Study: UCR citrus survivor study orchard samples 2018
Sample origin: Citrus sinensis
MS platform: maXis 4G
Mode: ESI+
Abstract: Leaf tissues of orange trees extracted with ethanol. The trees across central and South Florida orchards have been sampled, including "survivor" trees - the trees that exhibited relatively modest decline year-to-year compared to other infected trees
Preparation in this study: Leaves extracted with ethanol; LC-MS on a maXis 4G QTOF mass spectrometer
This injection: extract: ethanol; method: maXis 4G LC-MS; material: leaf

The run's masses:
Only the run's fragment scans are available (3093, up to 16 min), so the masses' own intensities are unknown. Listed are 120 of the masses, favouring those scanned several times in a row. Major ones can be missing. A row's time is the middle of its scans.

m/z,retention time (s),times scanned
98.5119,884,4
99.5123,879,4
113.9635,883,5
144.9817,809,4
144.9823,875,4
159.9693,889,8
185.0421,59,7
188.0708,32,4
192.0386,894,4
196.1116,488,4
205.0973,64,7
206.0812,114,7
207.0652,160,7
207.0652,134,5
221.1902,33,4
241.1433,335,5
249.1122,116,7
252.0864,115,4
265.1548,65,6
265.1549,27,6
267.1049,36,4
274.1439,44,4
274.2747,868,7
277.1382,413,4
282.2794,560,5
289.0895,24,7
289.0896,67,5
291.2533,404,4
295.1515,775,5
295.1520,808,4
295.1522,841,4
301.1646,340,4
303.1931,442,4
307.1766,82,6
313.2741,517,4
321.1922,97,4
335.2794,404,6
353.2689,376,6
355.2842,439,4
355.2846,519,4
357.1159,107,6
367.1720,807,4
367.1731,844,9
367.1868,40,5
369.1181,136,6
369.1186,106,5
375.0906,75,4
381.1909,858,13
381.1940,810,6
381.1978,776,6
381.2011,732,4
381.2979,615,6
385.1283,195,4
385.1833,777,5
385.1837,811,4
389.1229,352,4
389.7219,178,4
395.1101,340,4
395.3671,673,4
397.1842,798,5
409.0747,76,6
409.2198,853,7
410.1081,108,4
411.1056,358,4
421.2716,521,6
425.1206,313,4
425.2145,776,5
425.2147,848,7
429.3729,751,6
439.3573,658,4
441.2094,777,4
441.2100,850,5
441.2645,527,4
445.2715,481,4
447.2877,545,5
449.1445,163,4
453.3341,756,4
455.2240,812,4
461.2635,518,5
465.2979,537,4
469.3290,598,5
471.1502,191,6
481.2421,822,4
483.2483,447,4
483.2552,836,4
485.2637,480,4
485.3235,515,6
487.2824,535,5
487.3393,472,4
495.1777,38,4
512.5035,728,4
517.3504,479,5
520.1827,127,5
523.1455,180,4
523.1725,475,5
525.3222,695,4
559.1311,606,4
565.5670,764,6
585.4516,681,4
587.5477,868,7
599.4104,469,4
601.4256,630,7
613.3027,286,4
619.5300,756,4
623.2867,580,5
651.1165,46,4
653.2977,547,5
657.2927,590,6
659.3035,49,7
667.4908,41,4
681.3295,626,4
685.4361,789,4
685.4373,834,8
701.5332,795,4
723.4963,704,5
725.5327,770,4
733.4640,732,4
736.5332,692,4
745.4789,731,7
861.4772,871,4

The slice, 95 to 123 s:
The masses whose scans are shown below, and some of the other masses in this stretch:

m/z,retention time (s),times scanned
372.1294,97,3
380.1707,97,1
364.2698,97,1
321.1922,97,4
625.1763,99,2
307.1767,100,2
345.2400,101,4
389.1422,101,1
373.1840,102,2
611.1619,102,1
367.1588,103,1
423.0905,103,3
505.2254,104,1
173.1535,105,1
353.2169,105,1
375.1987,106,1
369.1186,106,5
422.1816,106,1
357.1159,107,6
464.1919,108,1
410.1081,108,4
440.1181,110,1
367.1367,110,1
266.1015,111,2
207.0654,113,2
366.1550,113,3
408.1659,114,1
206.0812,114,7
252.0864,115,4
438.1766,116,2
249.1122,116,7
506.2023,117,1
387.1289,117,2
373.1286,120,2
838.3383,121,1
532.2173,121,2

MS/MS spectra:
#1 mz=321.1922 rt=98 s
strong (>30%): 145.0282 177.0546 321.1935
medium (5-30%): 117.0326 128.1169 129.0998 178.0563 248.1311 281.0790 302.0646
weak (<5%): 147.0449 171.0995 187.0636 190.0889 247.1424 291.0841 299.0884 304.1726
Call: Ion formula probably C16H25N4O3+. A better scan would help confirm this.
Peak formulas, by exact mass: 117.0326 C8H5O+; 145.0282 C9H5O2+ (loss of C7H20N4O); 177.0546 C10H9O3+ (loss of C6H16N4); 321.1935 C16H25N4O3+ (precursor)

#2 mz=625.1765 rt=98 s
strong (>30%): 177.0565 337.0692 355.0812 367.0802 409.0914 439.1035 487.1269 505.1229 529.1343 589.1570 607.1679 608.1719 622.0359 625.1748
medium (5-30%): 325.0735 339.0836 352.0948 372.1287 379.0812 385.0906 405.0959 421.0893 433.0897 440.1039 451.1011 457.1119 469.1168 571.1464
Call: Composition C28H33O16+; not identified further.

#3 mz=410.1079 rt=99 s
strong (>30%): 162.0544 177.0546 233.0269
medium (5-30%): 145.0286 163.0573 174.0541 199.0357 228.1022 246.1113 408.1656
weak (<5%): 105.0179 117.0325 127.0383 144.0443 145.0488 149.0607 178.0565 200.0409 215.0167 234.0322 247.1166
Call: C18H20NO10+; most likely C18H19NO10 as [M+H]+. No structure assigned.
Peak formulas, by exact mass: 145.0286 C9H5O2+; 162.0544 C9H8NO2+; 174.0541 C10H8NO2+; 177.0546 C10H9O3+; 228.1022 C14H14NO2+ (loss of C4H6O8); 246.1113 C14H16NO3+ (loss of C4H4O7)

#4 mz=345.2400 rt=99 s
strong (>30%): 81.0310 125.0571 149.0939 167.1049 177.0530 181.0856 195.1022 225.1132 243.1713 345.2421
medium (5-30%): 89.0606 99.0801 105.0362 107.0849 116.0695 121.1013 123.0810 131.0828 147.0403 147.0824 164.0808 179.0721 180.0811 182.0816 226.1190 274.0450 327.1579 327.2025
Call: Ion formula probably C20H34NaO3+.
Peak formulas, by exact mass: 81.0310 C3H6NaO+; 99.0801 C6H11O+; 107.0849 C8H11+; 121.1013 C9H13+; 123.0810 C8H11O+; 125.0571 C5H10NaO2+; 149.0939 C8H14NaO+ (loss of C12H20O2); 167.1049 C8H16NaO2+ (loss of C12H18O); 177.0530 C8H10NaO3+ (loss of C12H24); 181.0856 C10H13O3+ (loss of C10H21Na); 195.1022 C11H15O3+ (loss of C9H19Na); 243.1713 C15H24NaO+ (loss of C5H10O2); 345.2421 C20H34NaO3+ (precursor)

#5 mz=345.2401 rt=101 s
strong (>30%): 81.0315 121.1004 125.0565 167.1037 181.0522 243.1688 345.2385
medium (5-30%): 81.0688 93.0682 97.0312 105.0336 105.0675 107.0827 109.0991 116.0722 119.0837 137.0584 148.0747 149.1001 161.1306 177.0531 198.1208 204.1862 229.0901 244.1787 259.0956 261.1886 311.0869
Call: Ion formula probably C20H34NaO3+.
Peak formulas, by exact mass: 81.0315 C3H6NaO+; 81.0688 C6H9+; 105.0336 C7H5O+; 121.1004 C9H13+; 125.0565 C5H10NaO2+; 167.1037 C8H16NaO2+ (loss of C12H18O); 177.0531 C8H10NaO3+ (loss of C12H24); 204.1862 C15H24+•; 345.2385 C20H34NaO3+ (precursor)
Candidates for C20H34O3 [M+Na]+, with the chance of each: C=CC(C)(O)CCC=C(C)CC(C=C(C)C)OC(=O)C(C)CC: 0.04; C=CC(C)(O)CC(C=C(C)CCC=C(C)C)OC(=O)CC(C)C: 0.04; CC(C)CC(=O)OC1CC2(C)OC2CC2(C)CCC(C(C)C)C12 (in silico): 0.03; something else: 0.89

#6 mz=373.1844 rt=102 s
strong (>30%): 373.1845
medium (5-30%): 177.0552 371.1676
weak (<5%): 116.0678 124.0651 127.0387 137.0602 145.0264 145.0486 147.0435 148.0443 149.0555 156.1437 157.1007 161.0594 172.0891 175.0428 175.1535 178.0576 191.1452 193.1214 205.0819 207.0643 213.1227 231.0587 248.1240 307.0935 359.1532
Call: Precursor loses C6H12O6 to 193.1214. Small ions: 157.1007 C12H13+, 137.0602 C8H9O2+, 127.0387 C6H7O3+.

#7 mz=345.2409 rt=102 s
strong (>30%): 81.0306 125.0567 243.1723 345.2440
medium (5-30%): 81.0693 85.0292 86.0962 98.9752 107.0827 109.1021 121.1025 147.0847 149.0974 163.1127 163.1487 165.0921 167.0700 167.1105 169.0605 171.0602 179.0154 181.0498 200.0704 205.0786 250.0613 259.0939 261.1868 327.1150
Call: Ion formula probably C20H34NaO3+. A better scan would help confirm this.
Peak formulas, by exact mass: 81.0306 C3H6NaO+; 81.0693 C6H9+; 85.0292 C4H5O2+; 109.1021 C8H13+; 125.0567 C5H10NaO2+; 163.1487 C12H19+ (loss of C8H15NaO3); 167.0700 C9H11O3+ (loss of C11H23Na); 243.1723 C15H24NaO+ (loss of C5H10O2)

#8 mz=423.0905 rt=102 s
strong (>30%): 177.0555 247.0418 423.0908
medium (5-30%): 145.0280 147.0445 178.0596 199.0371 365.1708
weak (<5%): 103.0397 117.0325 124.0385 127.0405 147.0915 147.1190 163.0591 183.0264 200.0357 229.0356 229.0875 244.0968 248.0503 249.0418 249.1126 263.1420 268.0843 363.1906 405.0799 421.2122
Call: Composition C17H20NaO11+; not identified further. A better scan would help confirm this.
Peak formulas, by exact mass: 103.0397 C4H7O3+; 117.0325 C8H5O+; 145.0280 C9H5O2+; 147.0445 C9H7O2+; 163.0591 C6H11O5+; 177.0555 C10H9O3+; 183.0264 C6H8NaO5+; 199.0371 C10H8NaO3+; 247.0418 C7H12NaO8+ (loss of C10H8O3); 249.1126 C14H17O4+ (loss of C3H3NaO7); 405.0799 C17H18NaO10+ (loss of H2O); 423.0908 C17H20NaO11+ (precursor)

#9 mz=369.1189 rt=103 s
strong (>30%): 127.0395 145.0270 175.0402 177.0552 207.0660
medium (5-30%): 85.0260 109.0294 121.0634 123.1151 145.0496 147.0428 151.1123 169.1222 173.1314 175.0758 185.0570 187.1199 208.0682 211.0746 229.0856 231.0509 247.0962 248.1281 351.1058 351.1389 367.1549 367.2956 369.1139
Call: Composition C17H21O9+; not identified further. A better scan would help confirm this.

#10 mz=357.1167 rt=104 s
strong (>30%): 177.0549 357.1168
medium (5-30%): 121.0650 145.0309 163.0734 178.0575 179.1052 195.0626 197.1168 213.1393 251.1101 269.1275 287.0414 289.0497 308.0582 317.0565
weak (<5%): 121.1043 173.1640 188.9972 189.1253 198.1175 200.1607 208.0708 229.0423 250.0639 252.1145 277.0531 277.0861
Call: Precursor loses C6H10O5 to 195.0626. Small ions: 121.0650 C8H9O+.

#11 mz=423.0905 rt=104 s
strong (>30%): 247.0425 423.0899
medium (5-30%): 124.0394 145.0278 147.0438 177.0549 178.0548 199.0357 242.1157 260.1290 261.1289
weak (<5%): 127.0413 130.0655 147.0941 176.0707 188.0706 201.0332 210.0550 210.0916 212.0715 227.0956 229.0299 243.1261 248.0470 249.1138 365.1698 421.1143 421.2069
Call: Ion formula probably C17H20NaO11+. A better scan would help confirm this.
Peak formulas, by exact mass: 145.0278 C9H5O2+; 147.0438 C9H7O2+; 177.0549 C10H9O3+; 199.0357 C10H8NaO3+; 247.0425 C7H12NaO8+ (loss of C10H8O3); 423.0899 C17H20NaO11+ (precursor)

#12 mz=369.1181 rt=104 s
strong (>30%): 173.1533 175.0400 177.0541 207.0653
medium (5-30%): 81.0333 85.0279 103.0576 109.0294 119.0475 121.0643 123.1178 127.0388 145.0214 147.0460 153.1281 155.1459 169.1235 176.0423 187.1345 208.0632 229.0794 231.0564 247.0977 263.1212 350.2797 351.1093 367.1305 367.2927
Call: C17H21O9+; most likely C17H20O9 as [M+H]+. No structure assigned.

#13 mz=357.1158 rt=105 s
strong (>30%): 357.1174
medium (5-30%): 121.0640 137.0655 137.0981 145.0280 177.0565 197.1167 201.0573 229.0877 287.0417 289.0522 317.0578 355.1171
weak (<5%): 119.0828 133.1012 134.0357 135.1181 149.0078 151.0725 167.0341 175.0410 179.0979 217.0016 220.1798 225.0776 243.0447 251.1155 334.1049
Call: Composition C14H22NaO9+; not identified further. A better scan would help confirm this.

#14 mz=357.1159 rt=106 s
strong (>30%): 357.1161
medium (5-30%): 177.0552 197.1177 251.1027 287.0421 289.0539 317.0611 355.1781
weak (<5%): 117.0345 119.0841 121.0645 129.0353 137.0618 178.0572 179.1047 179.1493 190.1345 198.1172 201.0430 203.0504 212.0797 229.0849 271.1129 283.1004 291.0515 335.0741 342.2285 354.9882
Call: Composition C14H22NaO9+; not identified further. A better scan would help confirm this.

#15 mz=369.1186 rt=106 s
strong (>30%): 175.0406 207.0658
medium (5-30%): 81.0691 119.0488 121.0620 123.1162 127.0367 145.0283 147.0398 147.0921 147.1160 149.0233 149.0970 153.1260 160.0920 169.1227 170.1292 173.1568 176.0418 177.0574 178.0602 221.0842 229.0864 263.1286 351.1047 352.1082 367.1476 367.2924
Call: C17H21O9+; most likely C17H20O9 as [M+H]+. No structure assigned.
Peak formulas, by exact mass: 81.0691 C6H9+; 119.0488 C8H7O+; 123.1162 C9H15+; 145.0283 C9H5O2+; 147.1160 C11H15+; 149.0233 C8H5O3+; 169.1227 C10H17O2+ (loss of C7H4O7); 207.0658 C11H11O4+ (loss of C6H10O5); 229.0864 C14H13O3+ (loss of C3H8O6)

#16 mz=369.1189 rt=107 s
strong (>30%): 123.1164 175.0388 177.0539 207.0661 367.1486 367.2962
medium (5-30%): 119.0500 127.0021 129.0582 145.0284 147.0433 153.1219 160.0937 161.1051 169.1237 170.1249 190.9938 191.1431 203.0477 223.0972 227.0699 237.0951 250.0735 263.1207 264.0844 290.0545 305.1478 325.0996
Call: Ion formula probably C17H21O9+.

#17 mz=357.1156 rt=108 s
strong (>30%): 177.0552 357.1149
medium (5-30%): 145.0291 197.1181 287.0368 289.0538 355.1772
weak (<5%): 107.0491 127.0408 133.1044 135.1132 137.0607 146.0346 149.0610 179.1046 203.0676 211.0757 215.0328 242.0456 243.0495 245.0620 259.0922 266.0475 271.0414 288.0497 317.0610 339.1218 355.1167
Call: Ion formula probably C14H22NaO9+. A better scan would help confirm this.
Peak formulas, by exact mass: 107.0491 C7H7O+; 145.0291 C9H5O2+; 177.0552 C10H9O3+; 179.1046 C9H16NaO2+ (loss of C5H6O7); 203.0676 C10H12NaO3+ (loss of C4H10O6); 215.0328 C12H7O4+; 243.0495 C10H11O7+; 245.0620 C8H14NaO7+ (loss of C6H8O2); 271.0414 C9H12NaO8+ (loss of C5H10O); 287.0368 C9H12NaO9+ (loss of C5H10); 289.0538 C9H14NaO9+ (loss of C5H8); 357.1149 C14H22NaO9+ (precursor)

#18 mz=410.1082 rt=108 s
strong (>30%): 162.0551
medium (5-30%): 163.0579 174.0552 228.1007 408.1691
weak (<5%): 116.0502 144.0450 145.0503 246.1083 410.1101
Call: C18H20NO10+; most likely C18H19NO10 as [M+H]+. No structure assigned.
Peak formulas, by exact mass: 162.0551 C9H8NO2+; 174.0552 C10H8NO2+; 228.1007 C14H14NO2+ (loss of C4H6O8); 410.1101 C18H20NO10+ (precursor)
Candidates for C18H19NO10 [M+H]+, with the chance of each: O=C(O)CC(=O)OCC1OC(Oc2cccc3ccc(O)nc23)C(O)C(O)C1O (in silico): 0.12; something else: 0.88

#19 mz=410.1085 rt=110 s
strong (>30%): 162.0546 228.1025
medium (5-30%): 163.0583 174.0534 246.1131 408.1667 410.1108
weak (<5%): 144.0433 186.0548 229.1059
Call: C18H20NO10+; most likely C18H19NO10 as [M+H]+. No structure assigned.
Peak formulas, by exact mass: 144.0433 C9H6NO+; 162.0546 C9H8NO2+; 228.1025 C14H14NO2+ (loss of C4H6O8); 246.1131 C14H16NO3+ (loss of C4H4O7); 410.1108 C18H20NO10+ (precursor)
Candidates for C18H19NO10 [M+H]+, with the chance of each: O=C(O)CC(=O)OCC1OC(Oc2cccc3ccc(O)nc23)C(O)C(O)C1O (in silico): 0.12; something else: 0.88

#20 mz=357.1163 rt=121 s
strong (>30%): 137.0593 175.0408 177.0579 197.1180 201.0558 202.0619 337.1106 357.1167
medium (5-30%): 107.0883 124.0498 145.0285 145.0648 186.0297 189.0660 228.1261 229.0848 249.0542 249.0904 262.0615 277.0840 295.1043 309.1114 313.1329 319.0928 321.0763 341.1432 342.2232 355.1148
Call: Precursor loses HF to 337.1106.

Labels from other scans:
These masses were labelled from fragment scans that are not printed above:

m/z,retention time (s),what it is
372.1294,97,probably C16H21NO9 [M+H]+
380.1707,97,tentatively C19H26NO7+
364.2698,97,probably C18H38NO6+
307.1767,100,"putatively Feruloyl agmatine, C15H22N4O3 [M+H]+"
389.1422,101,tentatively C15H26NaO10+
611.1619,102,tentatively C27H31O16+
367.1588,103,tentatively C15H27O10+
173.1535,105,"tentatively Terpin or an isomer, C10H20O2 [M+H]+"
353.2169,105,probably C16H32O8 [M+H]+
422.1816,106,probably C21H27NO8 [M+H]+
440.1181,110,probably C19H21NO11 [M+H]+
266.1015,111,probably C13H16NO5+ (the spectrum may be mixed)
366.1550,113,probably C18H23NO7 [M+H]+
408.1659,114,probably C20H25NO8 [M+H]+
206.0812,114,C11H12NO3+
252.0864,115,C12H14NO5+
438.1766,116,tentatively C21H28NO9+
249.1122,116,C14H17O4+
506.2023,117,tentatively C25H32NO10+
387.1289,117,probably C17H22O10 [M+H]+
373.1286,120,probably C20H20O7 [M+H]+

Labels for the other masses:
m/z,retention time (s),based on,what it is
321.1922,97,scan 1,tentatively C16H25N4O3+
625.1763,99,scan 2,probably C28H33O16+
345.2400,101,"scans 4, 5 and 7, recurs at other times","tentatively C20H34NaO3+ (perhaps background, or a peak's tail)"
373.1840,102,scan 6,unknown
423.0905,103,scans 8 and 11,probably C17H20NaO11+
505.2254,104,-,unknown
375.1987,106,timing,probably [M+Na]+ of the molecule that gives 353.2169 (C16H32O8)
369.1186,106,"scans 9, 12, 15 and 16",probably C17H20O9 [M+H]+
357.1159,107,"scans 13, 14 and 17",probably C14H22NaO9+
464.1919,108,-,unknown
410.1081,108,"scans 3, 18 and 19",probably C18H19NO10 [M+H]+
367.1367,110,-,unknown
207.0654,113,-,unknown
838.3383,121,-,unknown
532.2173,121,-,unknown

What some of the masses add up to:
- At 105 s, 2 masses probably come from one molecule, C16H32O8: 353.2169 [M+H]+ and 375.1987 [M+Na]+.